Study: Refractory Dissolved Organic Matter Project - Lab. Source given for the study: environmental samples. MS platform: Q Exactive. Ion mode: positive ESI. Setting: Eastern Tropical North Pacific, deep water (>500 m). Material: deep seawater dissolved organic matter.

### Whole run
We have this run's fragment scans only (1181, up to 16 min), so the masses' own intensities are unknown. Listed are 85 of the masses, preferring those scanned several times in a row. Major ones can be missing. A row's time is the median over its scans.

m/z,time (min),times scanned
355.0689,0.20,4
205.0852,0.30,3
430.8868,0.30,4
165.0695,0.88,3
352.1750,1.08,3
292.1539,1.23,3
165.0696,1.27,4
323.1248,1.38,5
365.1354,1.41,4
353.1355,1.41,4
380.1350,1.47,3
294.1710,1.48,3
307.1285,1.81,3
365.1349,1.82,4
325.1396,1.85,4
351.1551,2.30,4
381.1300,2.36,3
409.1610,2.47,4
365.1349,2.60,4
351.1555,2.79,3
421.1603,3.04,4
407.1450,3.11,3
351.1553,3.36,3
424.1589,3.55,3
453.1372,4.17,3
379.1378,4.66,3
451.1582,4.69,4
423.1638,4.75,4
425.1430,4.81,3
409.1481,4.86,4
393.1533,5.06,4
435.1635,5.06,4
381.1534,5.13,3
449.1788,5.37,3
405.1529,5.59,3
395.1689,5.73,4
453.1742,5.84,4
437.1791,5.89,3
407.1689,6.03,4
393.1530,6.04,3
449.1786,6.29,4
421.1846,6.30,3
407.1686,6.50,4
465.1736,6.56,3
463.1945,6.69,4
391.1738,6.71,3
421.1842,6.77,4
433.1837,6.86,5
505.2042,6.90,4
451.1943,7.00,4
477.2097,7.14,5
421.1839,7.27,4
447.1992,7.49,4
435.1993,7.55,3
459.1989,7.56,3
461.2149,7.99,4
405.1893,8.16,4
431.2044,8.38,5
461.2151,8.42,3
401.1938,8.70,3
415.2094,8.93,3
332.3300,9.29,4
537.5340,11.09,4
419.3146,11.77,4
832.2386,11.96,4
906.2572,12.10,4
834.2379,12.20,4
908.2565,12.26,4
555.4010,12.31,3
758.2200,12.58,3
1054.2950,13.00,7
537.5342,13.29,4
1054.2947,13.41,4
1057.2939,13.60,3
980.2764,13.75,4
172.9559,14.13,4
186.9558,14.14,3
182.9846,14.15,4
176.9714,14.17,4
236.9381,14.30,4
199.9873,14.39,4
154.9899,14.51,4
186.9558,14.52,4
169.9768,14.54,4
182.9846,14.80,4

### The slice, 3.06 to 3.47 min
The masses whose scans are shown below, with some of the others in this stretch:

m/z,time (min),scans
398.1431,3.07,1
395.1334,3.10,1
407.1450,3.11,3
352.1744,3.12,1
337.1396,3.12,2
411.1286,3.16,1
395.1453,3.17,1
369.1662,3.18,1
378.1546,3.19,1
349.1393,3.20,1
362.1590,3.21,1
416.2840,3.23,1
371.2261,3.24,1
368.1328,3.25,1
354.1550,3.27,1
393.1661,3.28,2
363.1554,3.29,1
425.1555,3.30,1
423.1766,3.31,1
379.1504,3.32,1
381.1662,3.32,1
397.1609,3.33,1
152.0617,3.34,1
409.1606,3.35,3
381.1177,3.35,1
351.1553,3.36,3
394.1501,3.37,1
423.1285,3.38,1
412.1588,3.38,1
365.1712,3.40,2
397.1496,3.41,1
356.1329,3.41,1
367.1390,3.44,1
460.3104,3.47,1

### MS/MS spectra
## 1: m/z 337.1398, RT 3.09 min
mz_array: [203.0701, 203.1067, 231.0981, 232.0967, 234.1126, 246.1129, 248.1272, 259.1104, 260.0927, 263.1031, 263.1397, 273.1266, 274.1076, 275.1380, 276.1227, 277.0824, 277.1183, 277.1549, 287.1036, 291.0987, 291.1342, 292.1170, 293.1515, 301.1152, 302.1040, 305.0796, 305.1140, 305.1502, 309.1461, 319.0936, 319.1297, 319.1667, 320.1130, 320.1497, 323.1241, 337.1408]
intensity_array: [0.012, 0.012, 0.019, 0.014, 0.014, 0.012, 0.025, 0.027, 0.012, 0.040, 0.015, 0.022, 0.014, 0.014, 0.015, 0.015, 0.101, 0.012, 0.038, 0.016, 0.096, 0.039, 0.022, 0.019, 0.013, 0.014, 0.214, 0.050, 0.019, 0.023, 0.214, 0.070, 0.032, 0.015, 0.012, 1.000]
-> Losses from the precursor: H2O to 319.1297, CH4O to 305.1140, CH2O2 to 291.1342, C2H4O2 to 277.1183.

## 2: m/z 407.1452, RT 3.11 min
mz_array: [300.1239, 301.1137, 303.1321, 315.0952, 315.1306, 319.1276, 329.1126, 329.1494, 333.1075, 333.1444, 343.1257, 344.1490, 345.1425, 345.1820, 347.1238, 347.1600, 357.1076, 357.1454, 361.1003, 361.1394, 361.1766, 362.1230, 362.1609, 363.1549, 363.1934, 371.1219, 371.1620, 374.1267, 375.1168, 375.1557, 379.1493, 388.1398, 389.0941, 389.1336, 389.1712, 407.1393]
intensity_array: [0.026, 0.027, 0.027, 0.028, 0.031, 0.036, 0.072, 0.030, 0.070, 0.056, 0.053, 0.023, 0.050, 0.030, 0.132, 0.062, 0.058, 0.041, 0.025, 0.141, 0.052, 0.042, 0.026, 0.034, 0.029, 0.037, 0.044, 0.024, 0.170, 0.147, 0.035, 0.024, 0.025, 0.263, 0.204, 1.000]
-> Losses from the precursor: H2O to 389.1336, CH2O2 to 361.1394, C2H4O2 to 347.1238, C2H2O3 to 333.1444.

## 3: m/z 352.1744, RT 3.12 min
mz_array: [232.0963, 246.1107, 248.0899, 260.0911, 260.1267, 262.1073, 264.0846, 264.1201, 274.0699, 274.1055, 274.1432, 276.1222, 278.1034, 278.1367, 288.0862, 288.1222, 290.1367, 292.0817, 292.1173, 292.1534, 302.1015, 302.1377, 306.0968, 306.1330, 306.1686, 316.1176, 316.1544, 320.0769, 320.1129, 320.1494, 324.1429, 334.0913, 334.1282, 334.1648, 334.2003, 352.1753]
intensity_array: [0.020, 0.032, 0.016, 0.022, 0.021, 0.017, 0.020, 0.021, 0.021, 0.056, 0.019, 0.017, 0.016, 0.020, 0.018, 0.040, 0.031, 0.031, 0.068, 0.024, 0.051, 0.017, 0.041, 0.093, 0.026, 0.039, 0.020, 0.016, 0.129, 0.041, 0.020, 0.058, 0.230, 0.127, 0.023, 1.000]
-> Best ion formula, uncertain: C18H26NO6+.

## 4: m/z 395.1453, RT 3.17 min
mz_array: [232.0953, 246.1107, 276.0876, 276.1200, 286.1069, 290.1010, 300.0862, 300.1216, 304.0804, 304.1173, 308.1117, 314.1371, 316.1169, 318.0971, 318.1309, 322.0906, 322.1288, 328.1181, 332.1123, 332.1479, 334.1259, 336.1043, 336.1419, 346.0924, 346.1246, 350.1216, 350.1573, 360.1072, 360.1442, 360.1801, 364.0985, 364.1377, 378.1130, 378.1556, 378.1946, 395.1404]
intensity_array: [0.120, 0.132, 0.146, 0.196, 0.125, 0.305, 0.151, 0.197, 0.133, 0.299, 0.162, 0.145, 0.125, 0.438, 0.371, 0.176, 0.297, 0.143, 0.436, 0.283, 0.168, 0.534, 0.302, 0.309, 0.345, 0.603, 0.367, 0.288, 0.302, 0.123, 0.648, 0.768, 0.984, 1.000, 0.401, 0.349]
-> Likely calcium adduct ion: CaC15H28N2O6Na+.

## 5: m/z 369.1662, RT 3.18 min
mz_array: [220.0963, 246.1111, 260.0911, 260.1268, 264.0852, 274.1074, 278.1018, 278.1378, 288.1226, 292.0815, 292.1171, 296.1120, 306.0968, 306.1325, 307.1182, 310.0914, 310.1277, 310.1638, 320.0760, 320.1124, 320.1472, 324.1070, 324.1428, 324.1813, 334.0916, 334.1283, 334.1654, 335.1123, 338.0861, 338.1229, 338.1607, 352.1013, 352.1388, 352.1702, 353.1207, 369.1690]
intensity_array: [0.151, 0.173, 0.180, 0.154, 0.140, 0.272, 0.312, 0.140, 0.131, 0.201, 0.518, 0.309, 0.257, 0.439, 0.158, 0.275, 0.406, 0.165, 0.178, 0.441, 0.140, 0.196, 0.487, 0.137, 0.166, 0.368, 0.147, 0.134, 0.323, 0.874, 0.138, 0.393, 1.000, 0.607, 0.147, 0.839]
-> Losses from the precursor: NH3 to 352.1388, CH5N to 338.1229, H2O + NH3 to 334.1283, C3H9NO2 to 278.1018.

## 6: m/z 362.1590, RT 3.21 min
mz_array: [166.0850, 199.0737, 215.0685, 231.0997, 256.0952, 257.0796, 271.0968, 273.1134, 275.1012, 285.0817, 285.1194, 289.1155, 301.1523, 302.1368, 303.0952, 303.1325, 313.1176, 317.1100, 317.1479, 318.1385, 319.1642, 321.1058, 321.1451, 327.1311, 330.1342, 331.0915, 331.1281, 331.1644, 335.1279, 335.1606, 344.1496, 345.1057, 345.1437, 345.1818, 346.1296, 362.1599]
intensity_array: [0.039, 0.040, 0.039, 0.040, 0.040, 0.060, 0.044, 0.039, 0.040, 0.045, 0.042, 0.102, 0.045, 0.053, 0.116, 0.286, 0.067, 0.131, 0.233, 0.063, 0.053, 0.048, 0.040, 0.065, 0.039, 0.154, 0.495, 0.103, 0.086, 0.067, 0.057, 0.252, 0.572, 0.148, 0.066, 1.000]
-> Reads as metal adduct ion.

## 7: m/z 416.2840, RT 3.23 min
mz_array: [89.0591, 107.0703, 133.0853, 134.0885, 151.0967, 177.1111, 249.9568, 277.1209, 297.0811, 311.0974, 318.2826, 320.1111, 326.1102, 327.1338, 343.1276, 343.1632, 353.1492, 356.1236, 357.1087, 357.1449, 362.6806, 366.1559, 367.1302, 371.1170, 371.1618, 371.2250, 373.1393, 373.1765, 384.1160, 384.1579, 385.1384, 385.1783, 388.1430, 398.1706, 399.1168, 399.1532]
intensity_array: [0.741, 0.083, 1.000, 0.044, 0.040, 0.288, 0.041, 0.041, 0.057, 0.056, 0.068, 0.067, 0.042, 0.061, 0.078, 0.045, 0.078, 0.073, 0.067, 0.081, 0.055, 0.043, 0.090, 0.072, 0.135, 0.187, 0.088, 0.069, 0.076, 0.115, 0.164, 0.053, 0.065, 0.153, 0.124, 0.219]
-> Best ion formula, uncertain: C18H42NO9+.
Peak assignments:
m/z 371.2250 C16H35O9+ (C2H7N lost)
m/z 177.1111 C8H17O4+
m/z 151.0967 C6H15O4+
m/z 133.0853 C6H13O3+
m/z 107.0703 C4H11O3+
m/z 89.0591 C4H9O2+

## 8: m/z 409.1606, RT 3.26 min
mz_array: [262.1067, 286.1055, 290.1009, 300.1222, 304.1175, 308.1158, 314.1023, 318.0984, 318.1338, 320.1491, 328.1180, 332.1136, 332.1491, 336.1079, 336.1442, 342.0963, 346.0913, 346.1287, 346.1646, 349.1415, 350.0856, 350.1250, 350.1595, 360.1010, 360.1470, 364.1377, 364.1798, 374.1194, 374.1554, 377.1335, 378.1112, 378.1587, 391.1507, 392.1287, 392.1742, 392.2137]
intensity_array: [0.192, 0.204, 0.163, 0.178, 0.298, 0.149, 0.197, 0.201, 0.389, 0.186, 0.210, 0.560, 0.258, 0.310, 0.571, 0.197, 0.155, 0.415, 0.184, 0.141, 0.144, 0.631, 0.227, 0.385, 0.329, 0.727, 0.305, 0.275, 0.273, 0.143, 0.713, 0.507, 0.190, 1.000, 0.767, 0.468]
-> Likely calcium adduct ion: CaC16H30N2O6Na+.

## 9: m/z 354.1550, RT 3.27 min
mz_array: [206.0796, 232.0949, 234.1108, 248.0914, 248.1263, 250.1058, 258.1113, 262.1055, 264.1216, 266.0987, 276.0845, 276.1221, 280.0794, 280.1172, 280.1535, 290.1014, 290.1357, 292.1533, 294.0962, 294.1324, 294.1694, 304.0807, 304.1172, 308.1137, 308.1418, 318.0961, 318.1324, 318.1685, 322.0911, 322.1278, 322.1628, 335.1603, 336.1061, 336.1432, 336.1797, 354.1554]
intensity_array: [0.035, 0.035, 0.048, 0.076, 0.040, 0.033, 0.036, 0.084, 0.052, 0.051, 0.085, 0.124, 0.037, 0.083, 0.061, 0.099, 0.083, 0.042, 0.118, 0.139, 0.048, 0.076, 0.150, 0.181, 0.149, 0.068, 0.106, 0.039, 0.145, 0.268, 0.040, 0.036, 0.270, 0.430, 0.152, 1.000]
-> The ion is C17H24NO7+.
Peak assignments:
m/z 354.1554 C17H24NO7+ (precursor)
m/z 336.1432 C17H22NO6+ (H2O lost)
m/z 322.1278 C16H20NO6+ (CH4O lost)
m/z 318.1324 C17H20NO5+ (2 H2O lost)
m/z 304.1172 C16H18NO5+
m/z 294.1324 C15H20NO5+ (C2H4O2 lost)
m/z 294.0962 C14H16NO6+ (C3H8O lost)
m/z 292.1533 C16H22NO4+ (CH2O3 lost)
m/z 290.1014 C15H16NO5+
m/z 280.1535 C15H22NO4+ (C2H2O3 lost)
m/z 280.1172 C14H18NO5+ (C3H6O2 lost)
m/z 280.0794 C13H14NO6+ (C4H10O lost)
m/z 276.1221 C15H18NO4+ (C2H6O3 lost)
m/z 276.0845 C14H14NO5+
m/z 264.1216 C14H18NO4+ (C3H6O3 lost)
m/z 262.1055 C14H16NO4+ (C3H8O3 lost)
m/z 258.1113 C15H16NO3+
m/z 250.1058 C13H16NO4+
m/z 248.1263 C14H18NO3+
m/z 248.0914 C13H14NO4+
m/z 234.1108 C13H16NO3+
m/z 232.0949 C13H14NO3+
m/z 206.0796 C11H12NO3+

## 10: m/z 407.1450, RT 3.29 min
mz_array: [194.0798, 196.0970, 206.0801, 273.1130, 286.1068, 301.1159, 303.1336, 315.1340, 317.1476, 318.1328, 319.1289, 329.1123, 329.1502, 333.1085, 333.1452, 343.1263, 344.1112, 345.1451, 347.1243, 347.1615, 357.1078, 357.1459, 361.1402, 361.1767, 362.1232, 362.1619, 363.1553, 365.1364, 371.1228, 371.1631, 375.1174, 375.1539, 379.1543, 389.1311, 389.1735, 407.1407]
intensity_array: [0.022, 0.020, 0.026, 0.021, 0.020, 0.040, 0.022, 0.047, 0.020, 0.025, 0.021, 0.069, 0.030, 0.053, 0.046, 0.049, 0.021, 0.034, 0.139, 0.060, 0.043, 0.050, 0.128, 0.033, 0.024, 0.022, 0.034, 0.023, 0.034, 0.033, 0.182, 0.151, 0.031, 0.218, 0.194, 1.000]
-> Losses from the precursor: CH4O to 375.1174, 2 H2O to 371.1228, CO2 to 363.1553, C2H4O2 to 347.1243.

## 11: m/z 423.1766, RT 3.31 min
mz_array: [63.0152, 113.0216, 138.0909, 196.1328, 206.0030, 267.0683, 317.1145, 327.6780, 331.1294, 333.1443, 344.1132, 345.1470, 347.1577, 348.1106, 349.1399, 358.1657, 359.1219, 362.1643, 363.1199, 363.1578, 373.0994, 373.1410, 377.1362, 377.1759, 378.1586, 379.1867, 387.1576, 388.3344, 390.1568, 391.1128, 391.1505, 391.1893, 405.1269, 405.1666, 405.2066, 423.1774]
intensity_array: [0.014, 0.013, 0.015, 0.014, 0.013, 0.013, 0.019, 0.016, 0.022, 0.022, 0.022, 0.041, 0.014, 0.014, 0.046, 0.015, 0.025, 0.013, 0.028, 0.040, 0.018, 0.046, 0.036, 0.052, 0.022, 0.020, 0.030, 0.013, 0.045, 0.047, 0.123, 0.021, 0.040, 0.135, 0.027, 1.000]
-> Best ion formula, uncertain: C23H28NaO6+. A better scan would help confirm this.
Peak assignments:
m/z 423.1774 C23H28NaO6+ (precursor)
m/z 405.1666 C23H26NaO5+ (H2O lost)
m/z 391.1505 C22H24NaO5+ (CH4O lost)
m/z 379.1867 C22H28NaO4+ (CO2 lost)
m/z 363.1578 C23H23O4+
m/z 363.1199 C20H20NaO5+ (C3H8O lost)
m/z 349.1399 C20H22NaO4+ (C3H6O2 lost)
m/z 345.1470 C23H21O3+
m/z 333.1443 C20H22NaO3+ (C3H6O3 lost)
m/z 331.1294 C20H20NaO3+ (C3H8O3 lost)
m/z 317.1145 C19H18NaO3+

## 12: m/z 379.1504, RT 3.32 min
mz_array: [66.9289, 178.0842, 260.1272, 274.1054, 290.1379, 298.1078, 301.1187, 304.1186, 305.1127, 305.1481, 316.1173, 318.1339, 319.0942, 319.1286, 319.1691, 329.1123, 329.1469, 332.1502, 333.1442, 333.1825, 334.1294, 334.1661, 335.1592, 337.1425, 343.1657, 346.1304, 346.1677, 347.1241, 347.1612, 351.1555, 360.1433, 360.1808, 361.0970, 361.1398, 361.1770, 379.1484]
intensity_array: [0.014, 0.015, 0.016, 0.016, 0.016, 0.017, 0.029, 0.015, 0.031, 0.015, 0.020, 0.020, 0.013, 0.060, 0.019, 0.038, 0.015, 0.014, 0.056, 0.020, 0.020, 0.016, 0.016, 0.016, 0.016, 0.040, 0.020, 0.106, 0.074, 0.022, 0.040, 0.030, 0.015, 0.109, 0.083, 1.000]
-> Best ion formula, uncertain: C21H24NaO5+. A better scan would help confirm this.

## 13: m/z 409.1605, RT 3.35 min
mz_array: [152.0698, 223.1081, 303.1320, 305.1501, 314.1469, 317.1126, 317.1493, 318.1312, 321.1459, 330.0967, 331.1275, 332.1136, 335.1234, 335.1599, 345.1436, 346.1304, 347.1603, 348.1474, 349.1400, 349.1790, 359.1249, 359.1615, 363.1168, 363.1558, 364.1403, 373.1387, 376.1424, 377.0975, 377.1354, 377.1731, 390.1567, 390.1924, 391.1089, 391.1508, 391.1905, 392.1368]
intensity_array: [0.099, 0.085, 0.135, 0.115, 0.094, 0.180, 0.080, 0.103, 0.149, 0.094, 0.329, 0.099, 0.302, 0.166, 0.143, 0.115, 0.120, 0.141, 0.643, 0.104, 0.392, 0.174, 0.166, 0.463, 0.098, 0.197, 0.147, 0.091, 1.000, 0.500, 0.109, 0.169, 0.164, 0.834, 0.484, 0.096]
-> Losses from the precursor: 2 H2O to 373.1387, C2H6O to 363.1168, CH2O2 + H2O to 345.1436, C2H2O3 to 335.1599. Formula candidates: C17H30O9P+, score 0.65; C22H26NaO6+, score 0.11. The first would be C17H29O9P as [M+H]+. Under C17H30O9P+: assigned product ions: 391.1508 C17H28O8P+, 377.1354 C16H26O8P+, 373.1387 C17H26O7P+, 363.1558 C16H28O7P+, 359.1249 C16H24O7P+, 349.1400 C15H26O7P+, 347.1603 C16H28O6P+, 345.1436 C16H26O6P+, 335.1599 C15H28O6P+, 335.1234 C14H24O7P+, 321.1459 C14H26O6P+, 317.1493 C15H26O5P+, 317.1126 C14H22O6P+, 305.1501 C14H26O5P+, 223.1081 C9H20O4P+.

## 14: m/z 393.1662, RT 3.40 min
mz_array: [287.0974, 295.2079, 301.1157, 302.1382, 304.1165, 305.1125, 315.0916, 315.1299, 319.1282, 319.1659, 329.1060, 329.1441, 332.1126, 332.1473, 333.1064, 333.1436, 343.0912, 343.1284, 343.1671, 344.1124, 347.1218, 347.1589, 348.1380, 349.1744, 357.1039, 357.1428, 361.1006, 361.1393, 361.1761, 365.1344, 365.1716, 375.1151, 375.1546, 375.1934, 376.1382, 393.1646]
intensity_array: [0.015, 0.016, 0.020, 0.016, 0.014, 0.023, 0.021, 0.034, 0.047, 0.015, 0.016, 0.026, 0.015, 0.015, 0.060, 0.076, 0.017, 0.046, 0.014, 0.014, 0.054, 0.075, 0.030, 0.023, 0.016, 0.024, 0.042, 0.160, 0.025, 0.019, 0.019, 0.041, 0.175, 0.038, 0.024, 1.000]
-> Best ion formula, uncertain: C22H26NaO5+. A better scan would help confirm this.
Peak assignments:
m/z 393.1646 C22H26NaO5+ (precursor)
m/z 375.1546 C22H24NaO4+ (H2O lost)
m/z 365.1716 C21H26NaO4+ (CO lost)
m/z 365.1344 C20H22NaO5+ (C2H4 lost)
m/z 361.1393 C21H22NaO4+ (CH4O lost)
m/z 347.1589 C21H24NaO3+ (CH2O2 lost)
m/z 333.1436 C20H22NaO3+ (C2H4O2 lost)
m/z 319.1659 C20H24NaO2+ (C2H2O3 lost)
m/z 319.1282 C19H20NaO3+ (C3H6O2 lost)
m/z 305.1125 C18H18NaO3+ (C4H8O2 lost)

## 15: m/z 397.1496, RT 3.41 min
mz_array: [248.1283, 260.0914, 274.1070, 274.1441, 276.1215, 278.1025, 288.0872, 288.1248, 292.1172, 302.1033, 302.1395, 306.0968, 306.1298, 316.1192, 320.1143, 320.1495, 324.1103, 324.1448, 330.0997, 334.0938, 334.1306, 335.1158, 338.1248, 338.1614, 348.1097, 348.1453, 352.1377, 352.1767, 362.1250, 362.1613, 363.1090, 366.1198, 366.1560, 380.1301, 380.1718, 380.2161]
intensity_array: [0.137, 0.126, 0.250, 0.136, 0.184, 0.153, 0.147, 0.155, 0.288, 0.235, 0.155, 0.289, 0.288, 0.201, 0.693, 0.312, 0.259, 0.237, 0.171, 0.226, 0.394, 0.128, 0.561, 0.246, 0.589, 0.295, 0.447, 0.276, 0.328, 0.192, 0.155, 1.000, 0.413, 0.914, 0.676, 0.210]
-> Reads as metal adduct ion. A better scan would help confirm this.

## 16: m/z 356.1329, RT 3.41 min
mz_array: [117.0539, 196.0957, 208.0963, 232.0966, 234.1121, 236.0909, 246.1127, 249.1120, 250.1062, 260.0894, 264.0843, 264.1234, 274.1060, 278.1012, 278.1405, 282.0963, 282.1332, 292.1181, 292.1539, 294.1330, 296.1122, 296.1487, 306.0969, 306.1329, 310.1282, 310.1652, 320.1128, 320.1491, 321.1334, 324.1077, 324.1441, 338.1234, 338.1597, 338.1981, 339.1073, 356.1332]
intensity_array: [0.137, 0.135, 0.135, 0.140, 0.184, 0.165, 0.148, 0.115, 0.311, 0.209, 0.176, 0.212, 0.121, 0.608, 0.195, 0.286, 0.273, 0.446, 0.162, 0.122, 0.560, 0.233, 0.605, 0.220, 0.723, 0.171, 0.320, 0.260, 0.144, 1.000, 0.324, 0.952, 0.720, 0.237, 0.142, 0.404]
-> The ion is C16H22NO8+.
Peak assignments:
m/z 356.1332 C16H22NO8+ (precursor)
m/z 339.1073 C16H19O8+ (NH3 lost)
m/z 338.1234 C16H20NO7+ (H2O lost)
m/z 324.1077 C15H18NO7+ (CH4O lost)
m/z 320.1128 C16H18NO6+ (2 H2O lost)
m/z 310.1282 C15H20NO6+ (CH2O2 lost)
m/z 306.0969 C15H16NO6+
m/z 296.1122 C14H18NO6+ (C2H4O2 lost)
m/z 294.1330 C15H20NO5+ (CH2O3 lost)
m/z 282.1332 C14H20NO5+ (C2H2O3 lost)
m/z 282.0963 C13H16NO6+ (C3H6O2 lost)
m/z 278.1012 C14H16NO5+ (C2H6O3 lost)
m/z 274.1060 C15H16NO4+
m/z 250.1062 C13H16NO4+
m/z 249.1120 C14H17O4+
m/z 236.0909 C12H14NO4+
m/z 234.1121 C13H16NO3+
m/z 232.0966 C13H14NO3+
m/z 208.0963 C11H14NO3+
m/z 196.0957 C10H14NO3+
m/z 117.0539 C5H9O3+

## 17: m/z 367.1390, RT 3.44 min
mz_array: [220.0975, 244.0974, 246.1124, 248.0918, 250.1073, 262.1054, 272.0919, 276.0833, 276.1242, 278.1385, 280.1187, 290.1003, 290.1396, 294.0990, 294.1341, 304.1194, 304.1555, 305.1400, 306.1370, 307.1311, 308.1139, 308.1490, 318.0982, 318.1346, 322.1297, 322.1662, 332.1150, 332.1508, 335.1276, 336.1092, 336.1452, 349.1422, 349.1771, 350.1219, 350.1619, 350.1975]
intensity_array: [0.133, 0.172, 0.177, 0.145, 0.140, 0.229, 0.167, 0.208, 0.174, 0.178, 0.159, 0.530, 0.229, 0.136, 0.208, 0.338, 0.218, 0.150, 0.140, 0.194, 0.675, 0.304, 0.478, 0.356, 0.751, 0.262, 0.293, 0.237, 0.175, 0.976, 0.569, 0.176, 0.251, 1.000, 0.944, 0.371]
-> Best ion formula, uncertain: C18H23O8+. A better scan would help confirm this.

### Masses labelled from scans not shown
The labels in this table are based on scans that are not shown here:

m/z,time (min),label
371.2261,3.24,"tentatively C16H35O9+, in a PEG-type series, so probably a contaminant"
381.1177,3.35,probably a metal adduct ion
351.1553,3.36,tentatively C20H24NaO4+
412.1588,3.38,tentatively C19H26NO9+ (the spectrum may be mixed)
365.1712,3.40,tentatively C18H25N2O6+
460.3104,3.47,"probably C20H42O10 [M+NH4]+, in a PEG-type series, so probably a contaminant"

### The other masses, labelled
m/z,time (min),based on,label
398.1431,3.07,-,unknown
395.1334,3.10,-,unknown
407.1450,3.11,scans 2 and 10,unknown
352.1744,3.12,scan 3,tentatively C18H26NO6+
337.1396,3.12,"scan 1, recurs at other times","unknown (perhaps background, or a peak's tail)"
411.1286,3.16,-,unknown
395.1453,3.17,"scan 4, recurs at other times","probably a calcium adduct ion (perhaps background, or a peak's tail)"
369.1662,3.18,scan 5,unknown
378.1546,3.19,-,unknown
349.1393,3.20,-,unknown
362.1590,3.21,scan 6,probably a metal adduct ion
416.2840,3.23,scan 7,"tentatively C18H42NO9+, in a PEG-type series, so probably a contaminant"
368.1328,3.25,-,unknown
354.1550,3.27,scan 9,C17H24NO7+
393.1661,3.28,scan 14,tentatively C22H26NaO5+
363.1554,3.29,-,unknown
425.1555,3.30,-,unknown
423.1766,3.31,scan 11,tentatively C23H28NaO6+
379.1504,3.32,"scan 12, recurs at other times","tentatively C21H24NaO5+ (perhaps background, or a peak's tail)"
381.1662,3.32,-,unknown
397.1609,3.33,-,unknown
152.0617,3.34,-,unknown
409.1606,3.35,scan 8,probably a calcium adduct ion
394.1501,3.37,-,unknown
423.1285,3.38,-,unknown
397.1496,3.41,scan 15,probably a metal adduct ion
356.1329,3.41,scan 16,C16H22NO8+
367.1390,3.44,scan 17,tentatively C18H23O8+